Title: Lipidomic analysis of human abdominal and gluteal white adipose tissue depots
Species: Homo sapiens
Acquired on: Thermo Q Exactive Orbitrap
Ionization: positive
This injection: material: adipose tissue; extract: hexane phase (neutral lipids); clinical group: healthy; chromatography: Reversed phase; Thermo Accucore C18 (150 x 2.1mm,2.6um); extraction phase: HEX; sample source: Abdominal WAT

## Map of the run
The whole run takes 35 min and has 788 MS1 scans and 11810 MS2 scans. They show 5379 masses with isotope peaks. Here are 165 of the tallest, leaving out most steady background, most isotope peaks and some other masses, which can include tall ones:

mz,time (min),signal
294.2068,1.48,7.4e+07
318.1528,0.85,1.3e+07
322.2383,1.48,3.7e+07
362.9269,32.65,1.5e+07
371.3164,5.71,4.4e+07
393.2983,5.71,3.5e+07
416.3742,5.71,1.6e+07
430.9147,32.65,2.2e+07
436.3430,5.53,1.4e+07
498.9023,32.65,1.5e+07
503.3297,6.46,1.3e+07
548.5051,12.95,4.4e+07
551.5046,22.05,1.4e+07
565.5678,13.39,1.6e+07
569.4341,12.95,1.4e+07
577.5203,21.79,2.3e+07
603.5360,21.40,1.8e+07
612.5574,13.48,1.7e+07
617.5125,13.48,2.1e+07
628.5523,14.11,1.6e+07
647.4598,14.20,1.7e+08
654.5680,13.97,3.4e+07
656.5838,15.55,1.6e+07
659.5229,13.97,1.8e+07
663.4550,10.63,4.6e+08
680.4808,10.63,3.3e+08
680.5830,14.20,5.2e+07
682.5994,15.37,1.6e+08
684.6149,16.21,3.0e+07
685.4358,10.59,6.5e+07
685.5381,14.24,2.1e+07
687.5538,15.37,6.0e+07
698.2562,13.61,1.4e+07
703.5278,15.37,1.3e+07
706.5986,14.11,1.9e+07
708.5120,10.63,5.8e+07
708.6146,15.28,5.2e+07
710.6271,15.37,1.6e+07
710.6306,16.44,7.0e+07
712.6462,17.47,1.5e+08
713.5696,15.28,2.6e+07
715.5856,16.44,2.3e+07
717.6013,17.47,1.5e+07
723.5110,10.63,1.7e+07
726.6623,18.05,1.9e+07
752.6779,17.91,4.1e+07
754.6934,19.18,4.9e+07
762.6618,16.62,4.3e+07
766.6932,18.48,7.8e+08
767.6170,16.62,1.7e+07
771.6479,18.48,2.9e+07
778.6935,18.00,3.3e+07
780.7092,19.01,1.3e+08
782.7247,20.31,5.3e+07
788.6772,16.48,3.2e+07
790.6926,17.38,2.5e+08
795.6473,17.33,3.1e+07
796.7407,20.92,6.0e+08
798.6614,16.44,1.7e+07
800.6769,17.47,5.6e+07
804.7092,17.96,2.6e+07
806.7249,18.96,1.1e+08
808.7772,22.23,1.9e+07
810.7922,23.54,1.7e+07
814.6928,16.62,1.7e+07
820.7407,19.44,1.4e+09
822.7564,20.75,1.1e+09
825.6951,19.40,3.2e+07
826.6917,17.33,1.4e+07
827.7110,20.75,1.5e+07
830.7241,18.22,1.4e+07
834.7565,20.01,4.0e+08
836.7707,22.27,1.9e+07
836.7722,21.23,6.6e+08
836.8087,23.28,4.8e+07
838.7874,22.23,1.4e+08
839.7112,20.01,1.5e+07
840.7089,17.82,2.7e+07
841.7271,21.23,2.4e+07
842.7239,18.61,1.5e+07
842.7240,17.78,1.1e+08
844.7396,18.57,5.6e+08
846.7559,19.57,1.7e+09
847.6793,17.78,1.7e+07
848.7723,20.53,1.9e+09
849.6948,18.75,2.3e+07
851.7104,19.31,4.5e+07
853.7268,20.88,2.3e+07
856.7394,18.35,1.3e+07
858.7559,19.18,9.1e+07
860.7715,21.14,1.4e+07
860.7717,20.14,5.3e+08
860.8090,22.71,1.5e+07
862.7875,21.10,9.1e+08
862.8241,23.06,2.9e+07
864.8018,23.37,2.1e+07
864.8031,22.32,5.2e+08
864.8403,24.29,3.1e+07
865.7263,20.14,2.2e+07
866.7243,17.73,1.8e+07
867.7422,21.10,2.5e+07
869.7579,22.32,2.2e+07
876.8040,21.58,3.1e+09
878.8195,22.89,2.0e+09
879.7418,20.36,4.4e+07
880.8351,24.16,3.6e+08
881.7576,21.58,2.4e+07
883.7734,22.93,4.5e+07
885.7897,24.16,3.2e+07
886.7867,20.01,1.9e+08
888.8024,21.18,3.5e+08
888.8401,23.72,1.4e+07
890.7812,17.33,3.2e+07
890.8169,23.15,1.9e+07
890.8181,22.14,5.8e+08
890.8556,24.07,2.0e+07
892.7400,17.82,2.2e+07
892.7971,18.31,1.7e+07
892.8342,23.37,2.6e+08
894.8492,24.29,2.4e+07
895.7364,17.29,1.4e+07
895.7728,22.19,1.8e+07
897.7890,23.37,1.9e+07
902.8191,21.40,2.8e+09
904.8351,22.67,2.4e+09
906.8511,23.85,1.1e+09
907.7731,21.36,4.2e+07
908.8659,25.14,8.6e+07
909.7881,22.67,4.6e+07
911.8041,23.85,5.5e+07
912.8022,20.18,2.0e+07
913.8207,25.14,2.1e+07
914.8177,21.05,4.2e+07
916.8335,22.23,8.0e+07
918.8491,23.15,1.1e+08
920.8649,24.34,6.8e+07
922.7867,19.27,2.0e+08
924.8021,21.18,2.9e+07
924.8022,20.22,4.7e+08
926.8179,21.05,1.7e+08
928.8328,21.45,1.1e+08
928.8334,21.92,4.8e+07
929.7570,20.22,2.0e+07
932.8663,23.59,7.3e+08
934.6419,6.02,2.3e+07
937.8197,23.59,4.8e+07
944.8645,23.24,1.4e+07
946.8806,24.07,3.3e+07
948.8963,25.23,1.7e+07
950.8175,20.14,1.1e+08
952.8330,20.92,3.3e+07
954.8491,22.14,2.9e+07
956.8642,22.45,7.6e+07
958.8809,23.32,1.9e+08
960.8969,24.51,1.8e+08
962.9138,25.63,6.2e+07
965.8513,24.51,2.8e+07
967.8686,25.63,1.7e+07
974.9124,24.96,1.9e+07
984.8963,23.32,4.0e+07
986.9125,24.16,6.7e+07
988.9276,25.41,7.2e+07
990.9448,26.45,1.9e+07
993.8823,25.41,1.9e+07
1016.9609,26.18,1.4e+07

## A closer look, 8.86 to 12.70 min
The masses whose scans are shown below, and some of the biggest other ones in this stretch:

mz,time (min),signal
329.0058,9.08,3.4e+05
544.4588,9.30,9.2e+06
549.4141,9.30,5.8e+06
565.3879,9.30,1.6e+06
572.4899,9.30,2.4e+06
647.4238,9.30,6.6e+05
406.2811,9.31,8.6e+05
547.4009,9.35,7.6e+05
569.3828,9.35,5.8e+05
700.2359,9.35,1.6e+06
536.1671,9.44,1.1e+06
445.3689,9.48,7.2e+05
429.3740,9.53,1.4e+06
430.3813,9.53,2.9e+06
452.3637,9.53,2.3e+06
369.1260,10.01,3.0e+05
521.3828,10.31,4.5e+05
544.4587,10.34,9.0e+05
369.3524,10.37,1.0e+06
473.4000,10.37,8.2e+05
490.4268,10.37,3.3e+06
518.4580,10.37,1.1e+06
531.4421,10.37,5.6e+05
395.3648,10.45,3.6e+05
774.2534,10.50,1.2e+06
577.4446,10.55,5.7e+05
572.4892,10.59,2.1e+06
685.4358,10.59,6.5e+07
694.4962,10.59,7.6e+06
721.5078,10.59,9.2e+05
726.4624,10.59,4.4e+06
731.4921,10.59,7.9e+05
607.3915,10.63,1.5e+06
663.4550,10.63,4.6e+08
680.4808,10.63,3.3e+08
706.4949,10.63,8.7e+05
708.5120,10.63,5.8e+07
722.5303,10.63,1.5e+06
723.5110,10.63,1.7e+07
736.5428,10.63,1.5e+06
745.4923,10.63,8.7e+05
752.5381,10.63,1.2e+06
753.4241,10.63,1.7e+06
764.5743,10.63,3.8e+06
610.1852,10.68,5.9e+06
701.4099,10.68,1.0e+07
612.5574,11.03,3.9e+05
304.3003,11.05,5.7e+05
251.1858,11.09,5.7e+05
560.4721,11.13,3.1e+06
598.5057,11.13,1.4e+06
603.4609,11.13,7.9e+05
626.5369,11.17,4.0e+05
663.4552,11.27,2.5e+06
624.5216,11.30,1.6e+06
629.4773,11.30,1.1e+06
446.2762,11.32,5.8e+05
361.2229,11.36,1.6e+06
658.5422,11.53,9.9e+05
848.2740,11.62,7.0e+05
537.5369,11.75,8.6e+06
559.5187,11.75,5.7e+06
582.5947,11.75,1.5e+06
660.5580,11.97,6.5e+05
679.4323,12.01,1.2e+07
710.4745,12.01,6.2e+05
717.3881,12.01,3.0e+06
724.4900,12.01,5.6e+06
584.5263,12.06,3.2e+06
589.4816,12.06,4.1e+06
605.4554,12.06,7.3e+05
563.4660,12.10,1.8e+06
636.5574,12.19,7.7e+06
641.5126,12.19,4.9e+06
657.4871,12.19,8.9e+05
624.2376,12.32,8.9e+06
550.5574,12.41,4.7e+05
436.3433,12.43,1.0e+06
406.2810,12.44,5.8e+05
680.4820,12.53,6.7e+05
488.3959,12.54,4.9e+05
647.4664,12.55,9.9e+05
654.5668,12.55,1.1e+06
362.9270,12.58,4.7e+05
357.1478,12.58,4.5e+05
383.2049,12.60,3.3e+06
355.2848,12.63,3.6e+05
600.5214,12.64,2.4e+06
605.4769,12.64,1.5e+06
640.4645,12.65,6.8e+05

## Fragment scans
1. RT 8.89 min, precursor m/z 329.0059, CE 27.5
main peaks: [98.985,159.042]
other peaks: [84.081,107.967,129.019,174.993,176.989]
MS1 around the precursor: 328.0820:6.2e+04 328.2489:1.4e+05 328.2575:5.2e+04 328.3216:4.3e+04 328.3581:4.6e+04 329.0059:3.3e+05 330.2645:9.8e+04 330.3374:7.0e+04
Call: Tentative composition C9H19Cl3O4P+. (p = 0.86) Likely class: Organic phosphoric acids and derivatives. The selected precursor is its M+2 isotope peak.

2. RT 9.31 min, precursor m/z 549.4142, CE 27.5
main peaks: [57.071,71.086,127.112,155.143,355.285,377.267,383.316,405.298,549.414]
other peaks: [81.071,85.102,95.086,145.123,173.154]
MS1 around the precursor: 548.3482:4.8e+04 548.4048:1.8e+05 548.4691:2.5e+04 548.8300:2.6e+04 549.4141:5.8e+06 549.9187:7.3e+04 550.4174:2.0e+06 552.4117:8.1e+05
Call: C31H58NaO6+; most likely C31H58O6 as [M+Na]+. No structure assigned. (p = 0.96). Likely class: Glycerolipids.
Peak formulas, by exact mass:
- 549.414: C31H58NaO6+ (precursor)
- 405.298: C23H42NaO4+
- 377.267: C21H38NaO4+
- 173.154: C10H21O2+
- 155.143: C10H19O+
- 145.123: C8H17O2+
- 127.112: C8H15O+
- 95.086: C7H11+
- 85.102: C6H13+
- 81.071: C6H9+
- 71.086: C5H11+
- 57.071: C4H9+

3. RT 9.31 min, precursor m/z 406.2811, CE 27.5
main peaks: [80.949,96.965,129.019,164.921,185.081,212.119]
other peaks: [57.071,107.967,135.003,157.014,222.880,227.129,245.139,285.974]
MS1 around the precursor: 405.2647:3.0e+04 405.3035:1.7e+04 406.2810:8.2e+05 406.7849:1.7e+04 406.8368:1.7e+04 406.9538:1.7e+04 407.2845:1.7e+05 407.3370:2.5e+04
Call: C20H40NO7+; most likely C20H36O7 as [M+NH4]+. No structure assigned. (p = 0.93). Likely class: Carboxylic acids and derivatives.
Chance of each structure for C20H36O7 [M+NH4]+:
- CCCCCCOC(=O)C(O)(CC(=O)OCCCC)CC(=O)OCCCC (0.20)
- CCCCCCOC(=O)CC(O)(CC(=O)OCCCC)C(=O)OCCCC (in silico) (0.12)
- none of these (0.68)
Peak formulas, by exact mass:
- 245.139: C12H21O5+
- 185.081: C9H13O4+
- 157.014: C6H5O5+
- 129.019: C5H5O4+
- 57.071: C4H9+

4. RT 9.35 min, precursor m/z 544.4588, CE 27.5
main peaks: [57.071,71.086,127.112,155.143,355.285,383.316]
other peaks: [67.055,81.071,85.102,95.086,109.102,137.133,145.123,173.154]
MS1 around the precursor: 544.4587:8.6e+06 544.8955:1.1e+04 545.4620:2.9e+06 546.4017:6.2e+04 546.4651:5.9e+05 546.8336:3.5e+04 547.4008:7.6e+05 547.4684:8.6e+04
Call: Elutes with scan 2, and together they fit one molecule, C31H58O6, as [M+Na]+ there and [M+NH4]+ here. That would make the ion C31H62NO6+.
Peak formulas, by exact mass:
- 383.316: C23H43O4+
- 355.285: C21H39O4+
- 173.154: C10H21O2+
- 155.143: C10H19O+
- 145.123: C8H17O2+
- 137.133: C10H17+
- 127.112: C8H15O+
- 109.102: C8H13+
- 95.086: C7H11+
- 85.102: C6H13+
- 81.071: C6H9+
- 71.086: C5H11+
- 67.055: C5H7+
- 57.071: C4H9+

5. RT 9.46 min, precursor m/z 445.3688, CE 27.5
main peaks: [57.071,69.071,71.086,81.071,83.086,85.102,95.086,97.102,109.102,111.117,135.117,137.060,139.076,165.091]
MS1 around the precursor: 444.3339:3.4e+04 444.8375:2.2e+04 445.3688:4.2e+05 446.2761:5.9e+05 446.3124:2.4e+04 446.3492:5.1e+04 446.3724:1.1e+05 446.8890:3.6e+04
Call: The ion is C29H49O3+. (p = 0.98).
Peak formulas, by exact mass:
- 165.091: C10H13O2+
- 139.076: C8H11O2+
- 137.060: C8H9O2+
- 111.117: C8H15+
- 109.102: C8H13+
- 97.102: C7H13+
- 95.086: C7H11+
- 85.102: C6H13+
- 83.086: C6H11+
- 81.071: C6H9+
- 71.086: C5H11+
- 69.071: C5H9+
- 57.071: C4H9+

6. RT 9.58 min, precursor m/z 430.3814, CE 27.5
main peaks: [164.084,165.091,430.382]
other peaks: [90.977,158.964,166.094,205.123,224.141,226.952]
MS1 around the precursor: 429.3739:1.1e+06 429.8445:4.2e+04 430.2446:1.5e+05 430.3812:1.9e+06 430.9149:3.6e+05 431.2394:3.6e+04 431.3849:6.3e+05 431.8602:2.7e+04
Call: Tentative formulas, best first: C25H53NO2P+, score 0.16.

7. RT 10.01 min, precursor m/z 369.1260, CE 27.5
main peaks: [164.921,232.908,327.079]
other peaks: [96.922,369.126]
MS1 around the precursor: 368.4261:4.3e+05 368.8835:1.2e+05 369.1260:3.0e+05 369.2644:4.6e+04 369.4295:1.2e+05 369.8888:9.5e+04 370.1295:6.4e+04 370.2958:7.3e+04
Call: C21H22O4P+; most likely C21H21O4P as [M+H]+. No structure assigned. (p = 0.96). Likely class: Organic phosphoric acids and derivatives.
Chance of each structure for C21H21O4P [M+H]+:
- 2-Isopropylphenyl diphenyl phosphate, CC(C)c1ccccc1OP(=O)(Oc1ccccc1)Oc1ccccc1 (0.24)
- diphenyl (4-propan-2-ylphenyl) phosphate, CC(C)c1ccc(OP(=O)(Oc2ccccc2)Oc2ccccc2)cc1 (0.07)
- none of these (0.69)
Peak formulas, by exact mass:
- 369.126: C21H22O4P+ (precursor)
- 327.079: C18H16O4P+ loss of C3H6

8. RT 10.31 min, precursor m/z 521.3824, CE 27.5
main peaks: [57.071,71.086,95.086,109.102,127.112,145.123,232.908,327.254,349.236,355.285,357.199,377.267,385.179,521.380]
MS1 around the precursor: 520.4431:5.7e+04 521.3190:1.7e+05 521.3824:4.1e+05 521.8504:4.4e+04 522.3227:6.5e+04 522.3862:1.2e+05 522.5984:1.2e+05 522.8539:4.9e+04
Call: C29H54NaO6+; most likely C29H54O6 as [M+Na]+. No structure assigned. (p = 0.94). Likely class: Glycerolipids.
Peak formulas, by exact mass:
- 521.380: C29H54NaO6+ (precursor)
- 377.267: C21H38NaO4+
- 349.236: C19H34NaO4+
- 327.254: C19H35O4+
- 145.123: C8H17O2+
- 127.112: C8H15O+
- 109.102: C8H13+
- 95.086: C7H11+
- 71.086: C5H11+
- 57.071: C4H9+

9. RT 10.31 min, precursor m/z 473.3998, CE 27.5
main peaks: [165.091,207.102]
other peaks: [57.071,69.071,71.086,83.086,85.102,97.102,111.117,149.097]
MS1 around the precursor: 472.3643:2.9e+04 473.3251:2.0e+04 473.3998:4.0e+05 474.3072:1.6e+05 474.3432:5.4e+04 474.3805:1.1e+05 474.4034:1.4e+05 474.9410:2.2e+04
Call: Level 2: alpha-TOCHOPHERYL ACETATE | C31H52O3 | [M+H]+ | c1(OC(C)=O)c(C)c(C)c2c(c1C)CCC(C)(CCCC(C)CCCC(C)CCCC(C)C)O2 The spectrum does not place double bonds or branches.
Peak formulas, by exact mass:
- 207.102: C12H15O3+
- 165.091: C10H13O2+
- 149.097: C10H13O+
- 111.117: C8H15+
- 97.102: C7H13+
- 85.102: C6H13+
- 83.086: C6H11+
- 71.086: C5H11+
- 69.071: C5H9+
- 57.071: C4H9+

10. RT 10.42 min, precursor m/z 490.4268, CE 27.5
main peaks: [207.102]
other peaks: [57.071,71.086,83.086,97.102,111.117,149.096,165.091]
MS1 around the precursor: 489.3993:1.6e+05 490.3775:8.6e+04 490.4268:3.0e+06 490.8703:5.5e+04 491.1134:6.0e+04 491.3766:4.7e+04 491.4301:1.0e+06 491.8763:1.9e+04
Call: Comes out with scan 9, and together they fit one molecule, C31H52O3, as [M+H]+ there and [M+NH4]+ here. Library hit: alpha-TOCHOPHERYL ACETATE; C31H52O3; [M+NH4]+; CC(=O)Oc1c(C)c(C)c2c(c1C)CCC(C)(CCCC(C)CCCC(C)CCCC(C)C)O2. The spectrum does not place double bonds or branches.
Peak formulas, by exact mass:
- 207.102: C12H15O3+
- 165.091: C10H13O2+
- 149.096: C10H13O+
- 111.117: C8H15+
- 97.102: C7H13+
- 83.086: C6H11+
- 71.086: C5H11+
- 57.071: C4H9+

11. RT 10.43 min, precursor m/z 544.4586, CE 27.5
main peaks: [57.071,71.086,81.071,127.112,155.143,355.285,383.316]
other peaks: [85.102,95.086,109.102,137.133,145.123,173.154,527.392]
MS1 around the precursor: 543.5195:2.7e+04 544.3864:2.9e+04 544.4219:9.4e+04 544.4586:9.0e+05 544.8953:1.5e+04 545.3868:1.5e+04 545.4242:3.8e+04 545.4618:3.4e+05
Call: C31H62NO6+; most likely C31H58O6 as [M+NH4]+. No structure assigned. (p = 0.97). Likely class: Glycerolipids.
Peak formulas, by exact mass:
- 383.316: C23H43O4+
- 355.285: C21H39O4+
- 173.154: C10H21O2+
- 155.143: C10H19O+
- 145.123: C8H17O2+
- 137.133: C10H17+
- 127.112: C8H15O+
- 109.102: C8H13+
- 95.086: C7H11+
- 85.102: C6H13+
- 81.071: C6H9+
- 71.086: C5H11+
- 57.071: C4H9+

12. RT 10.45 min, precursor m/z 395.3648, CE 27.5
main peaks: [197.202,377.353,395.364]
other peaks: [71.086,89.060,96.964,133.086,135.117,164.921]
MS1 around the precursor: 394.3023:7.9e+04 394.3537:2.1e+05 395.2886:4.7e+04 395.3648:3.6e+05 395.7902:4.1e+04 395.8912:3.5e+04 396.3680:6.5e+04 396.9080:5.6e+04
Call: Tentative composition C24H47N2O2+. (p = 0.78).
Peak formulas, by exact mass:
- 395.364: C24H47N2O2+ (precursor)
- 377.353: C24H45N2O+ loss of H2O
- 197.202: C12H25N2+
- 71.086: C5H11+

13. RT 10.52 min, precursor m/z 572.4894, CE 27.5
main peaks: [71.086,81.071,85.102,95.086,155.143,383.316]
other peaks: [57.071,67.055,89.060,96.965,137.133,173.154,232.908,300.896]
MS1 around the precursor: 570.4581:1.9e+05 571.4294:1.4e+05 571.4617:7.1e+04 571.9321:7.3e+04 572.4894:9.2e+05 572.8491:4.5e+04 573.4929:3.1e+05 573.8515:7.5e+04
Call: [M+NH4]+ of TG 30:0, C33H62O6 (rule-based lipid annotation).
Peak formulas, by exact mass:
- 383.316: C23H43O4+
- 173.154: C10H21O2+
- 155.143: C10H19O+
- 137.133: C10H17+
- 95.086: C7H11+
- 85.102: C6H13+
- 81.071: C6H9+
- 71.086: C5H11+
- 67.055: C5H7+
- 57.071: C4H9+

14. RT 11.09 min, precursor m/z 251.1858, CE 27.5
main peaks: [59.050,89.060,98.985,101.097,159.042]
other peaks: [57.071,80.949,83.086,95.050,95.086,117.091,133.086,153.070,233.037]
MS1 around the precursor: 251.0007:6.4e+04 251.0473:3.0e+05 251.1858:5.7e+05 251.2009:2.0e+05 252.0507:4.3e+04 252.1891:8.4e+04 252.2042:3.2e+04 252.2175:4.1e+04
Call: C12H27O5+; most likely C12H26O5 as [M+H]+. No structure assigned. (p = 0.97).
Peak formulas, by exact mass:
- 133.086: C6H13O3+
- 117.091: C6H13O2+
- 101.097: C6H13O+
- 95.086: C7H11+
- 95.050: C6H7O+
- 89.060: C4H9O2+
- 83.086: C6H11+
- 59.050: C3H7O+
- 57.071: C4H9+

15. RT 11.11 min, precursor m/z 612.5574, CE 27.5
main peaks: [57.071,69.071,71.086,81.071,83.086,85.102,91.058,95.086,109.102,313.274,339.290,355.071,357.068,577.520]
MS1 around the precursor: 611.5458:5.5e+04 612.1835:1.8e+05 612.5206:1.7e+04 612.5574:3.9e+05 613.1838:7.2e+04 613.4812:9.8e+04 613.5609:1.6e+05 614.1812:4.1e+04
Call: Lipid: DG 16:0_18:1 (C37H70O5, [M+NH4]+).
Peak formulas, by exact mass:
- 577.520: C37H69O4+ loss of H2O + NH3
- 339.290: C21H39O3+
- 109.102: C8H13+
- 95.086: C7H11+
- 85.102: C6H13+
- 83.086: C6H11+
- 81.071: C6H9+
- 71.086: C5H11+
- 69.071: C5H9+
- 57.071: C4H9+

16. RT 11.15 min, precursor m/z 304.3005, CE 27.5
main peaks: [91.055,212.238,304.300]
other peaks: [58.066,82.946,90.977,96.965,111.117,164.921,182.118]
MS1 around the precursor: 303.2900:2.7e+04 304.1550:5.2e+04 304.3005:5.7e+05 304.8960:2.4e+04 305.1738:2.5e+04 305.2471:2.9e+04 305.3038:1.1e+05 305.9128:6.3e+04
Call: Benzododecinium, CCCCCCCCCCCC[N+](C)(C)Cc1ccccc1 or a close isomer (C21H38N, [M]+). (p = 0.99). Likely class: Benzene and substituted derivatives.
Peak formulas, by exact mass:
- 304.300: C21H38N+ (precursor)
- 212.238: C14H30N+ loss of C7H8
- 111.117: C8H15+
- 91.055: C7H7+
- 58.066: C3H8N+

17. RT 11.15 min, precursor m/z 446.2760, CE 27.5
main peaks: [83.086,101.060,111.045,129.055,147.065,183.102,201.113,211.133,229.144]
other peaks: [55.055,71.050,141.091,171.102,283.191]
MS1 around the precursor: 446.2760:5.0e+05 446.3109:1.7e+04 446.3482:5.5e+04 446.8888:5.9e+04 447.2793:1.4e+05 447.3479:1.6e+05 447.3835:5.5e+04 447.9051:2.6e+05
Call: C22H40NO8+; most likely C22H36O8 as [M+NH4]+. No structure assigned. (p = 0.91).
Chance of each structure for C22H36O8 [M+NH4]+:
- O=C1CCCCC(=O)OCCCCOC(=O)CCCCC(=O)OCCCCCCO1 (in silico) (0.09)
- CC1(C)COC(=O)CCCCC(=O)OCC(C)(C)COC(=O)CCCCC(=O)OC1 (0.04)
- O=C1CCCCCCC(=O)OCCCCOC(=O)CCCCC(=O)OCCCCO1 (in silico) (0.03)
- none of these (0.84)
Peak formulas, by exact mass:
- 283.191: C16H27O4+
- 229.144: C12H21O4+
- 211.133: C12H19O3+
- 201.113: C10H17O4+
- 183.102: C10H15O3+
- 171.102: C9H15O3+
- 147.065: C6H11O4+
- 141.091: C8H13O2+
- 129.055: C6H9O3+
- 111.045: C6H7O2+
- 101.060: C5H9O2+
- 83.086: C6H11+
- 71.050: C4H7O+
- 55.055: C4H7+

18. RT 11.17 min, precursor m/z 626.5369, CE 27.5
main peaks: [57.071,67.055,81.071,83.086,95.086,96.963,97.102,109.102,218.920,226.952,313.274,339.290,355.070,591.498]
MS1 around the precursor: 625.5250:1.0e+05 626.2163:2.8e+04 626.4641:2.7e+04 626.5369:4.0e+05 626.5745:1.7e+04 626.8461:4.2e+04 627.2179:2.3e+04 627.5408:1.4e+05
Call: The ion is C37H72NO6+. (p = 0.98).
Peak formulas, by exact mass:
- 339.290: C21H39O3+
- 109.102: C8H13+
- 97.102: C7H13+
- 95.086: C7H11+
- 83.086: C6H11+
- 81.071: C6H9+
- 67.055: C5H7+
- 57.071: C4H9+

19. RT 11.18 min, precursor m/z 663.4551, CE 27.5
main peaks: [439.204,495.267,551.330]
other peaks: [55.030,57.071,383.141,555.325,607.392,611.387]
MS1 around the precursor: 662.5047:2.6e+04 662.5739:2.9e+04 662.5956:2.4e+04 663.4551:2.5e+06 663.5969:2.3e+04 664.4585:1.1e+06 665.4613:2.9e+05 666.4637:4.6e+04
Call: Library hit: Tris(2,4-di-tert-butylphenyl)phosphate; C42H63O4P; [M+H]+; CC(C)(C)c1ccc(OP(=O)(Oc2ccc(C(C)(C)C)cc2C(C)(C)C)Oc2ccc(C(C)(C)C)cc2C(C)(C)C)c(C(C)(C)C)c1.
Peak formulas, by exact mass:
- 607.392: C38H56O4P+ loss of C4H8
- 551.330: C34H48O4P+
- 495.267: C30H40O4P+
- 439.204: C26H32O4P+
- 383.141: C22H24O4P+

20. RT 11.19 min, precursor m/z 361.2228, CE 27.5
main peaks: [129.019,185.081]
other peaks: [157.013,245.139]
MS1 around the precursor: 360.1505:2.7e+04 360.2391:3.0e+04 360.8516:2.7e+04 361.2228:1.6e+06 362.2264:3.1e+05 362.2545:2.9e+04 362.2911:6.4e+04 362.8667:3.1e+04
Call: C18H32O7, seen as [M+H]+. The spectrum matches Tributyl citrate, CCCCOC(=O)CC(O)(CC(=O)OCCCC)C(=O)OCCCC (MSI level 2). Compound class: Carboxylic acids and derivatives.
Peak formulas, by exact mass:
- 185.081: C9H13O4+
- 157.013: C6H5O5+
- 129.019: C5H5O4+

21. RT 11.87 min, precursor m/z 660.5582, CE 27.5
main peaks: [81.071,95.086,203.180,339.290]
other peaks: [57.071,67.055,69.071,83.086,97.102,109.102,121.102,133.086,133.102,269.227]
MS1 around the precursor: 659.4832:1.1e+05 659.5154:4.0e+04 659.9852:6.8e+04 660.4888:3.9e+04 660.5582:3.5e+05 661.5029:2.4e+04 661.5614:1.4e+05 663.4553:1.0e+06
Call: C41H74NO5+; most likely C41H70O5 as [M+NH4]+. No structure assigned. (p = 0.97).
Peak formulas, by exact mass:
- 339.290: C21H39O3+
- 269.227: C20H29+
- 203.180: C15H23+
- 133.102: C10H13+
- 109.102: C8H13+
- 97.102: C7H13+
- 95.086: C7H11+
- 83.086: C6H11+
- 81.071: C6H9+
- 69.071: C5H9+
- 67.055: C5H7+
- 57.071: C4H9+

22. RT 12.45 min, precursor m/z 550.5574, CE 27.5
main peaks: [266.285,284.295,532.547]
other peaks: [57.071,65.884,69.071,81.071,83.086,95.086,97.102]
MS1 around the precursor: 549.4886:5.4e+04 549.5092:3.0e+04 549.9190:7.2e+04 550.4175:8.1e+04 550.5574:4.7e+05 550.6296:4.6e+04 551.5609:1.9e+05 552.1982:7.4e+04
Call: The ion is C36H72NO2+. (p = 0.98).
Peak formulas, by exact mass:
- 532.547: C36H70NO+ loss of H2O
- 284.295: C18H38NO+
- 266.285: C18H36N+
- 97.102: C7H13+
- 95.086: C7H11+
- 83.086: C6H11+
- 81.071: C6H9+
- 69.071: C5H9+
- 57.071: C4H9+

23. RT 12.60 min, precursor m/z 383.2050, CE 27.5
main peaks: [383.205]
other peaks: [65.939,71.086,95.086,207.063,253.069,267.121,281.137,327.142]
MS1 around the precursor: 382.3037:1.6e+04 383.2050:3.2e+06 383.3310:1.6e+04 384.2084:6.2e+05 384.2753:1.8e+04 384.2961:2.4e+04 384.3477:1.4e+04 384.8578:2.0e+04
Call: [M+Na]+ of C18H32O7, probably Tributyl citrate, CCCCOC(=O)CC(O)(CC(=O)OCCCC)C(=O)OCCCC. (p = 0.89). Likely class: Carboxylic acids and derivatives.
Chance of each structure for C18H32O7 [M+Na]+:
- Tributyl citrate, CCCCOC(=O)CC(O)(CC(=O)OCCCC)C(=O)OCCCC (0.89)
- tris(2-methylpropyl) 2-hydroxypropane-1,2,3-tricarboxylate, CC(C)COC(=O)CC(O)(CC(=O)OCC(C)C)C(=O)OCC(C)C (0.06)
- none of these (0.05)
Peak formulas, by exact mass:
- 383.205: C18H32NaO7+ (precursor)
- 327.142: C14H24NaO7+ loss of C4H8
- 281.137: C13H22NaO5+
- 267.121: C12H20NaO5+
- 253.069: C10H14NaO6+
- 207.063: C9H12NaO4+
- 95.086: C7H11+
- 71.086: C5H11+

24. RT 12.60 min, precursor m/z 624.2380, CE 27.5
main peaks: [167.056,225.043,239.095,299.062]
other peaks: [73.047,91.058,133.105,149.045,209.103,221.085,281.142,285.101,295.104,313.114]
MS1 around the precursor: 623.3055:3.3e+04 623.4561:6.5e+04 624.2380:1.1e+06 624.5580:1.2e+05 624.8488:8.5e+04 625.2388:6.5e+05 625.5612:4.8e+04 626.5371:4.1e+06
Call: Reads as siloxane background ion. (p = 0.95)

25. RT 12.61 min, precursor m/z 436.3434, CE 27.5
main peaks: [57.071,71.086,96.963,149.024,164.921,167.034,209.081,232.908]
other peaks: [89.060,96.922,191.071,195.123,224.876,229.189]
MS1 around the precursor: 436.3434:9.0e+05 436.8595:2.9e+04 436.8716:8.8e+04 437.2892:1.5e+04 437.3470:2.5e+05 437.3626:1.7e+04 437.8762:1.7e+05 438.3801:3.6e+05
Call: Tentatively Diisononyl phthalate, CC(C)CCCCCCOC(=O)c1ccccc1C(=O)OCCCCCCC(C)C or a related isomer (C26H42O4, [M+NH4]+). (p = 0.67). Likely class: Benzene and substituted derivatives.
Chance of each structure for C26H42O4 [M+NH4]+:
- Diisononyl phthalate, CC(C)CCCCCCOC(=O)c1ccccc1C(=O)OCCCCCCC(C)C (0.26)
- 3-O-pentadecyl 1-O-propyl benzene-1,3-dicarboxylate, CCCCCCCCCCCCCCCOC(=O)c1cccc(C(=O)OCCC)c1 (0.03)
- Dinonyl phthalate, CCCCCCCCCOC(=O)c1ccccc1C(=O)OCCCCCCCCC (0.03)
- Octyl decyl phthalate, CCCCCCCCCCOC(=O)c1ccccc1C(=O)OCCCCCCCC (0.03)
- none of these (0.65)
Peak formulas, by exact mass:
- 209.081: C11H13O4+
- 191.071: C11H11O3+
- 167.034: C8H7O4+
- 149.024: C8H5O3+
- 71.086: C5H11+
- 57.071: C4H9+

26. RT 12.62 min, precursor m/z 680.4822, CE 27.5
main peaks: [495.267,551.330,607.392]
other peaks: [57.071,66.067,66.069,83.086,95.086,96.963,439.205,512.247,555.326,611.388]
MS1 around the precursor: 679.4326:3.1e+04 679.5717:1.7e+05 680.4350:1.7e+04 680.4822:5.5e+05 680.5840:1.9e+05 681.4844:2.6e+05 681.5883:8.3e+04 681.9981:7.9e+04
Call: Tentatively Tris(2,4-di-tert-butylphenyl)phosphate, CC(C)(C)c1ccc(OP(=O)(Oc2ccc(C(C)(C)C)cc2C(C)(C)C)Oc2ccc(C(C)(C)C)cc2C(C)(C)C)c(C(C)(C)C)c1 or a related isomer (C42H63O4P, [M+NH4]+). (p = 0.61). Likely class: Organic phosphoric acids and derivatives.
Chance of each structure for C42H63O4P [M+NH4]+:
- Tris(2,4-di-tert-butylphenyl)phosphate, CC(C)(C)c1ccc(OP(=O)(Oc2ccc(C(C)(C)C)cc2C(C)(C)C)Oc2ccc(C(C)(C)C)cc2C(C)(C)C)c(C(C)(C)C)c1 (0.30)
- none of these (0.70)
Peak formulas, by exact mass:
- 607.392: C38H56O4P+ loss of C4H11N
- 551.330: C34H48O4P+
- 495.267: C30H40O4P+
- 439.205: C26H32O4P+
- 95.086: C7H11+
- 83.086: C6H11+
- 57.071: C4H9+

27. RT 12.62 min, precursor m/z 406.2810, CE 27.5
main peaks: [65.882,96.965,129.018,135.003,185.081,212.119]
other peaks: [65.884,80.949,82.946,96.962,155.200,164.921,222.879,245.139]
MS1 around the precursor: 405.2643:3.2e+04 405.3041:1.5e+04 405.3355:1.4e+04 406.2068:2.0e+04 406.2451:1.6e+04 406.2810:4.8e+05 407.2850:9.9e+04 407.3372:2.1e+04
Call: The ion is C20H40NO7+. A better scan would help confirm this. Much of the strong signal is not assigned to this ion.

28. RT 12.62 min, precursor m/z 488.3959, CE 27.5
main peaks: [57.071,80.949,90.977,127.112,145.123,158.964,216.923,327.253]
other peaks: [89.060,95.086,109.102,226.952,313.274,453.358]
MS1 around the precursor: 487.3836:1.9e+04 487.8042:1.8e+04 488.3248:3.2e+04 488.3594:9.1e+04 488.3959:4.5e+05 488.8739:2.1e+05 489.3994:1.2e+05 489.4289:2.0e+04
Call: The ion is C27H54NO6+.

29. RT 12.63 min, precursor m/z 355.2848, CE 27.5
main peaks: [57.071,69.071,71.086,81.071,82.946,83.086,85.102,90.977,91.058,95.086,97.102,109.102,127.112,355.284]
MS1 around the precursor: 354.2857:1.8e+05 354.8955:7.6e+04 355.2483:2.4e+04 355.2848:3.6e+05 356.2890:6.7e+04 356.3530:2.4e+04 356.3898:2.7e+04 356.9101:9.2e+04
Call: Low-mass fragments fit 127.112 C8H15O+, 109.102 C8H13+, 97.102 C7H13+, 95.086 C7H11+, 85.102 C6H13+, 83.086 C6H11+, 81.071 C6H9+, 71.086 C5H11+, 69.071 C5H9+.

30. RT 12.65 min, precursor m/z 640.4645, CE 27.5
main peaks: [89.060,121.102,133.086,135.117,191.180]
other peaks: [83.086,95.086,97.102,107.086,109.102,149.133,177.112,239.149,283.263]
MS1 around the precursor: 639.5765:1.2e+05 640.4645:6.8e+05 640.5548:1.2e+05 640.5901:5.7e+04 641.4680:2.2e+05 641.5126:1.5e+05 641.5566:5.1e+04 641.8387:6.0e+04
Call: Tentative composition C32H66NO11+. This spectrum alone may not be enough to confirm it. (p = 0.79).
Peak formulas, by exact mass:
- 239.149: C10H23O6+
- 191.180: C14H23+
- 177.112: C8H17O4+
- 149.133: C11H17+
- 133.086: C6H13O3+
- 109.102: C8H13+
- 107.086: C8H11+
- 97.102: C7H13+
- 95.086: C7H11+
- 89.060: C4H9O2+
- 83.086: C6H11+

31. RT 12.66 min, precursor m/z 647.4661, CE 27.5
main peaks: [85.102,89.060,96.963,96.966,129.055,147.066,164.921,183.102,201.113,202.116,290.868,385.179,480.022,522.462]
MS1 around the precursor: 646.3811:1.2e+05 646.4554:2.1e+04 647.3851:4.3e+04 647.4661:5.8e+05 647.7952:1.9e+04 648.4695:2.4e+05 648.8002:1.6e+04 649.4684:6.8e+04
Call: Tentative composition C37H68KO6+. Another ion of the same compound would help confirm this. Much of the strong signal is not assigned to this ion.

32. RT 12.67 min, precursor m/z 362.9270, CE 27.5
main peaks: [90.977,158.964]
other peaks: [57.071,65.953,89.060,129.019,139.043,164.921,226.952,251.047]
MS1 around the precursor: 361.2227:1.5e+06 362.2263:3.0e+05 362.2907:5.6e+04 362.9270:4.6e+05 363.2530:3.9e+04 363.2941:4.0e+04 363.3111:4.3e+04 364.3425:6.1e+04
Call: Reads as salt cluster ion. (p = 0.94)

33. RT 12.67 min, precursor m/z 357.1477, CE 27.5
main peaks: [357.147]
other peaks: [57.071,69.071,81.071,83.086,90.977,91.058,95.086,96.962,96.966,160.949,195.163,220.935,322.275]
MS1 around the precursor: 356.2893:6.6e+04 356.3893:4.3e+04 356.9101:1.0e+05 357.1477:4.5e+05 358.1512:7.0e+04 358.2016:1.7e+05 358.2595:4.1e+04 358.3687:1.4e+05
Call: Low-mass fragments fit 95.086 C7H11+, 83.086 C6H11+, 81.071 C6H9+, 69.071 C5H9+, 57.071 C4H9+.

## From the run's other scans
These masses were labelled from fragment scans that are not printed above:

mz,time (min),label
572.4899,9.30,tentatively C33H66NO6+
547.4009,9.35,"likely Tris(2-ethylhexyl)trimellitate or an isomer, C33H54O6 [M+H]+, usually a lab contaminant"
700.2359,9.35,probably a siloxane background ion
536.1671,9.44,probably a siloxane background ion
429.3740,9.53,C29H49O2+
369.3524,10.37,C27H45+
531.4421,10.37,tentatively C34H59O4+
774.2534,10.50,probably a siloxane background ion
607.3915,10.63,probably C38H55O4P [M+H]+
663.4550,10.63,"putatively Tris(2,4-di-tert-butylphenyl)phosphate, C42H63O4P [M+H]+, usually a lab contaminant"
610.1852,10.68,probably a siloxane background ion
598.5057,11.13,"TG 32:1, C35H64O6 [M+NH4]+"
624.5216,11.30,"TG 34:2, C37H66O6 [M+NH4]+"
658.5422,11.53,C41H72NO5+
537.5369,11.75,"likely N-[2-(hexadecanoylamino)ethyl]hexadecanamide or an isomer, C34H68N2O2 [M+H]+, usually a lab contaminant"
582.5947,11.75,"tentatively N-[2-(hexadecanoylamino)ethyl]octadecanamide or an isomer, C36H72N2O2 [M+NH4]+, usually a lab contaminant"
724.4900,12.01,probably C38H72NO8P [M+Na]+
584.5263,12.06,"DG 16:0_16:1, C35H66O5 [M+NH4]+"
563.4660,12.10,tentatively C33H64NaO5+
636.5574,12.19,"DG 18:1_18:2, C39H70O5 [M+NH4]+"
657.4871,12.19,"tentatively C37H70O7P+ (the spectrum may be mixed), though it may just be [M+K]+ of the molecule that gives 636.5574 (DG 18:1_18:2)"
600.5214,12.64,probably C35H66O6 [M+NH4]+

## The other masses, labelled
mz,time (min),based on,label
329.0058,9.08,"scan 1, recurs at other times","perhaps an isotope peak of C9H19Cl3O4P+ (perhaps background, or a peak's tail)"
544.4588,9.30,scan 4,probably C31H58O6 [M+NH4]+
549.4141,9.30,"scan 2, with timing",probably [M+Na]+ of the molecule that gives 544.4588 (C31H58O6)
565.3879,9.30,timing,probably [M+K]+ of the molecule that gives 544.4588 (C31H58O6)
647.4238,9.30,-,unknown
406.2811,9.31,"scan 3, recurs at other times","probably C20H36O7 [M+NH4]+ (perhaps background, or a peak's tail)"
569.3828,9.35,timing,"probably [M+Na]+ of the molecule that gives 547.4009 (likely Tris(2-ethylhexyl)trimellitate or an isomer), usually a lab contaminant"
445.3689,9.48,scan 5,C29H49O3+
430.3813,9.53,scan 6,unknown
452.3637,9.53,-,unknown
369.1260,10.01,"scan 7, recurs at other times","probably C21H21O4P [M+H]+ (perhaps background, or a peak's tail)"
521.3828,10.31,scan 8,probably C29H54O6 [M+Na]+
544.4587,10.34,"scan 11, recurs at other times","probably C31H58O6 [M+NH4]+ (perhaps background, or a peak's tail)"
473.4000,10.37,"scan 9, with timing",probably [M+H]+ of the molecule that gives 490.4268 (putatively alpha-TOCHOPHERYL ACETATE or an isomer)
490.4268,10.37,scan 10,"putatively alpha-TOCHOPHERYL ACETATE or an isomer, C31H52O3 [M+NH4]+"
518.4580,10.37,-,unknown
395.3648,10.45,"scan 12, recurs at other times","tentatively C24H47N2O2+ (perhaps background, or a peak's tail)"
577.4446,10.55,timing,probably [M+Na]+ of the molecule that gives 572.4892 (TG 30:0)
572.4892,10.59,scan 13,"TG 30:0, C33H62O6 [M+NH4]+"
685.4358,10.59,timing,"probably [M+Na]+ of the molecule that gives 663.4550 (putatively Tris(2,4-di-tert-butylphenyl)phosphate), usually a lab contaminant"
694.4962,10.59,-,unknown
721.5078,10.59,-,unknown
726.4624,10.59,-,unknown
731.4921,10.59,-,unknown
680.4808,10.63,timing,"probably [M+NH4]+ of the molecule that gives 663.4550 (putatively Tris(2,4-di-tert-butylphenyl)phosphate), usually a lab contaminant"
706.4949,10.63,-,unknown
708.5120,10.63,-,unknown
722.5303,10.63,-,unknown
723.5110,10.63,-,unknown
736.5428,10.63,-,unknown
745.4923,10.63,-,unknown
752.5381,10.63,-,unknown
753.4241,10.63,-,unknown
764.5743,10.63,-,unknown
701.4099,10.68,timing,"probably [M+K]+ of the molecule that gives 663.4550 (putatively Tris(2,4-di-tert-butylphenyl)phosphate), usually a lab contaminant"
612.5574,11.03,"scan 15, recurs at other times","DG 16:0_18:1, C37H70O5 [M+NH4]+ (perhaps background, or a peak's tail)"
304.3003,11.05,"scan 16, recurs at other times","Benzododecinium or an isomer, C21H38N [M]+, usually a lab contaminant (perhaps background, or a peak's tail)"
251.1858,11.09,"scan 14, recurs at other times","probably C12H26O5 [M+H]+ (perhaps background, or a peak's tail)"
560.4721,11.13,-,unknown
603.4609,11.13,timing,probably [M+Na]+ of the molecule that gives 598.5057 (TG 32:1)
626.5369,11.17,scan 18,C37H72NO6+
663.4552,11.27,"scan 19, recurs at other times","putatively Tris(2,4-di-tert-butylphenyl)phosphate, C42H63O4P [M+H]+, usually a lab contaminant (perhaps background, or a peak's tail)"
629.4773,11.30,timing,probably [M+Na]+ of the molecule that gives 624.5216 (TG 34:2)
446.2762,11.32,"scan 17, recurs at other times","probably C22H36O8 [M+NH4]+ (perhaps background, or a peak's tail)"
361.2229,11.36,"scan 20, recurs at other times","putatively Tributyl citrate, C18H32O7 [M+H]+, usually a lab contaminant (perhaps background, or a peak's tail)"
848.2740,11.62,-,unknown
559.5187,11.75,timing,"probably [M+Na]+ of the molecule that gives 537.5369 (likely N-[2-(hexadecanoylamino)ethyl]hexadecanamide or an isomer), usually a lab contaminant"
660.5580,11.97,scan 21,probably C41H70O5 [M+NH4]+
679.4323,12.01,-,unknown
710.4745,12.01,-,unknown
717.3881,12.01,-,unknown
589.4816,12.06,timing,probably [M+Na]+ of the molecule that gives 584.5263 (DG 16:0_16:1)
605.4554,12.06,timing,probably [M+K]+ of the molecule that gives 584.5263 (DG 16:0_16:1)
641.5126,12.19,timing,probably [M+Na]+ of the molecule that gives 636.5574 (DG 18:1_18:2)
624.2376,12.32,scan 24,probably a siloxane background ion
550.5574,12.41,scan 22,C36H72NO2+
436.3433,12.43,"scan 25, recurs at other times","tentatively Diisononyl phthalate or an isomer, C26H42O4 [M+NH4]+, usually a lab contaminant (perhaps background, or a peak's tail)"
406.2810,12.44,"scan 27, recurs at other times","probably C20H40NO7+ (the spectrum may be mixed) (perhaps background, or a peak's tail)"
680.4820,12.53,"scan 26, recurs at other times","tentatively Tris(2,4-di-tert-butylphenyl)phosphate or an isomer, C42H63O4P [M+NH4]+, usually a lab contaminant (perhaps background, or a peak's tail)"
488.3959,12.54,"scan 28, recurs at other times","probably C27H54NO6+ (perhaps background, or a peak's tail)"
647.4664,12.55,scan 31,tentatively C37H68KO6+ (the spectrum may be mixed)
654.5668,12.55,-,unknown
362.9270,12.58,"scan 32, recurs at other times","probably a salt cluster ion (perhaps background, or a peak's tail)"
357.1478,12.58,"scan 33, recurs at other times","unknown (perhaps background, or a peak's tail)"
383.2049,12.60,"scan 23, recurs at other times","likely Tributyl citrate, C18H32O7 [M+Na]+, usually a lab contaminant (perhaps background, or a peak's tail)"
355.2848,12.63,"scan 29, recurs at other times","unknown (perhaps background, or a peak's tail)"
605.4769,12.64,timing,probably [M+Na]+ of the molecule that gives 600.5214 (C35H66O6)
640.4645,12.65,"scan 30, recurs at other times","tentatively C32H66NO11+ (perhaps background, or a peak's tail)"

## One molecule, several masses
- At 9.30 min, 3 masses probably come from one molecule, C31H58O6: 544.4588 [M+NH4]+, 549.4141 [M+Na]+ and 565.3879 [M+K]+.
- At 9.35 min, 2 masses probably come from one molecule, likely Tris(2-ethylhexyl)trimellitate or an isomer (C33H54O6), usually a lab contaminant: 547.4009 [M+H]+ and 569.3828 [M+Na]+.
- At 10.37 min, 2 masses probably come from one molecule, putatively alpha-TOCHOPHERYL ACETATE or an isomer (C31H52O3): 490.4268 [M+NH4]+ and 473.4000 [M+H]+.
- At 10.59 min, 2 masses probably come from one molecule, TG 30:0 (C33H62O6): 572.4892 [M+NH4]+ and 577.4446 [M+Na]+.
- At 10.63 min, 4 masses probably come from one molecule, putatively Tris(2,4-di-tert-butylphenyl)phosphate (C42H63O4P), usually a lab contaminant: 663.4550 [M+H]+, 685.4358 [M+Na]+, 680.4808 [M+NH4]+ and 701.4099 [M+K]+.
- At 11.13 min, 2 masses probably come from one molecule, TG 32:1 (C35H64O6): 598.5057 [M+NH4]+ and 603.4609 [M+Na]+.
- At 11.30 min, 2 masses probably come from one molecule, TG 34:2 (C37H66O6): 624.5216 [M+NH4]+ and 629.4773 [M+Na]+.
- At 11.75 min, 2 masses probably come from one molecule, likely N-[2-(hexadecanoylamino)ethyl]hexadecanamide or an isomer (C34H68N2O2), usually a lab contaminant: 537.5369 [M+H]+ and 559.5187 [M+Na]+.
- At 12.06 min, 3 masses probably come from one molecule, DG 16:0_16:1 (C35H66O5): 584.5263 [M+NH4]+, 589.4816 [M+Na]+ and 605.4554 [M+K]+.
- At 12.19 min, 2 masses probably come from one molecule, DG 18:1_18:2 (C39H70O5): 636.5574 [M+NH4]+ and 641.5126 [M+Na]+.
- At 12.64 min, 2 masses probably come from one molecule, C35H66O6: 600.5214 [M+NH4]+ and 605.4769 [M+Na]+.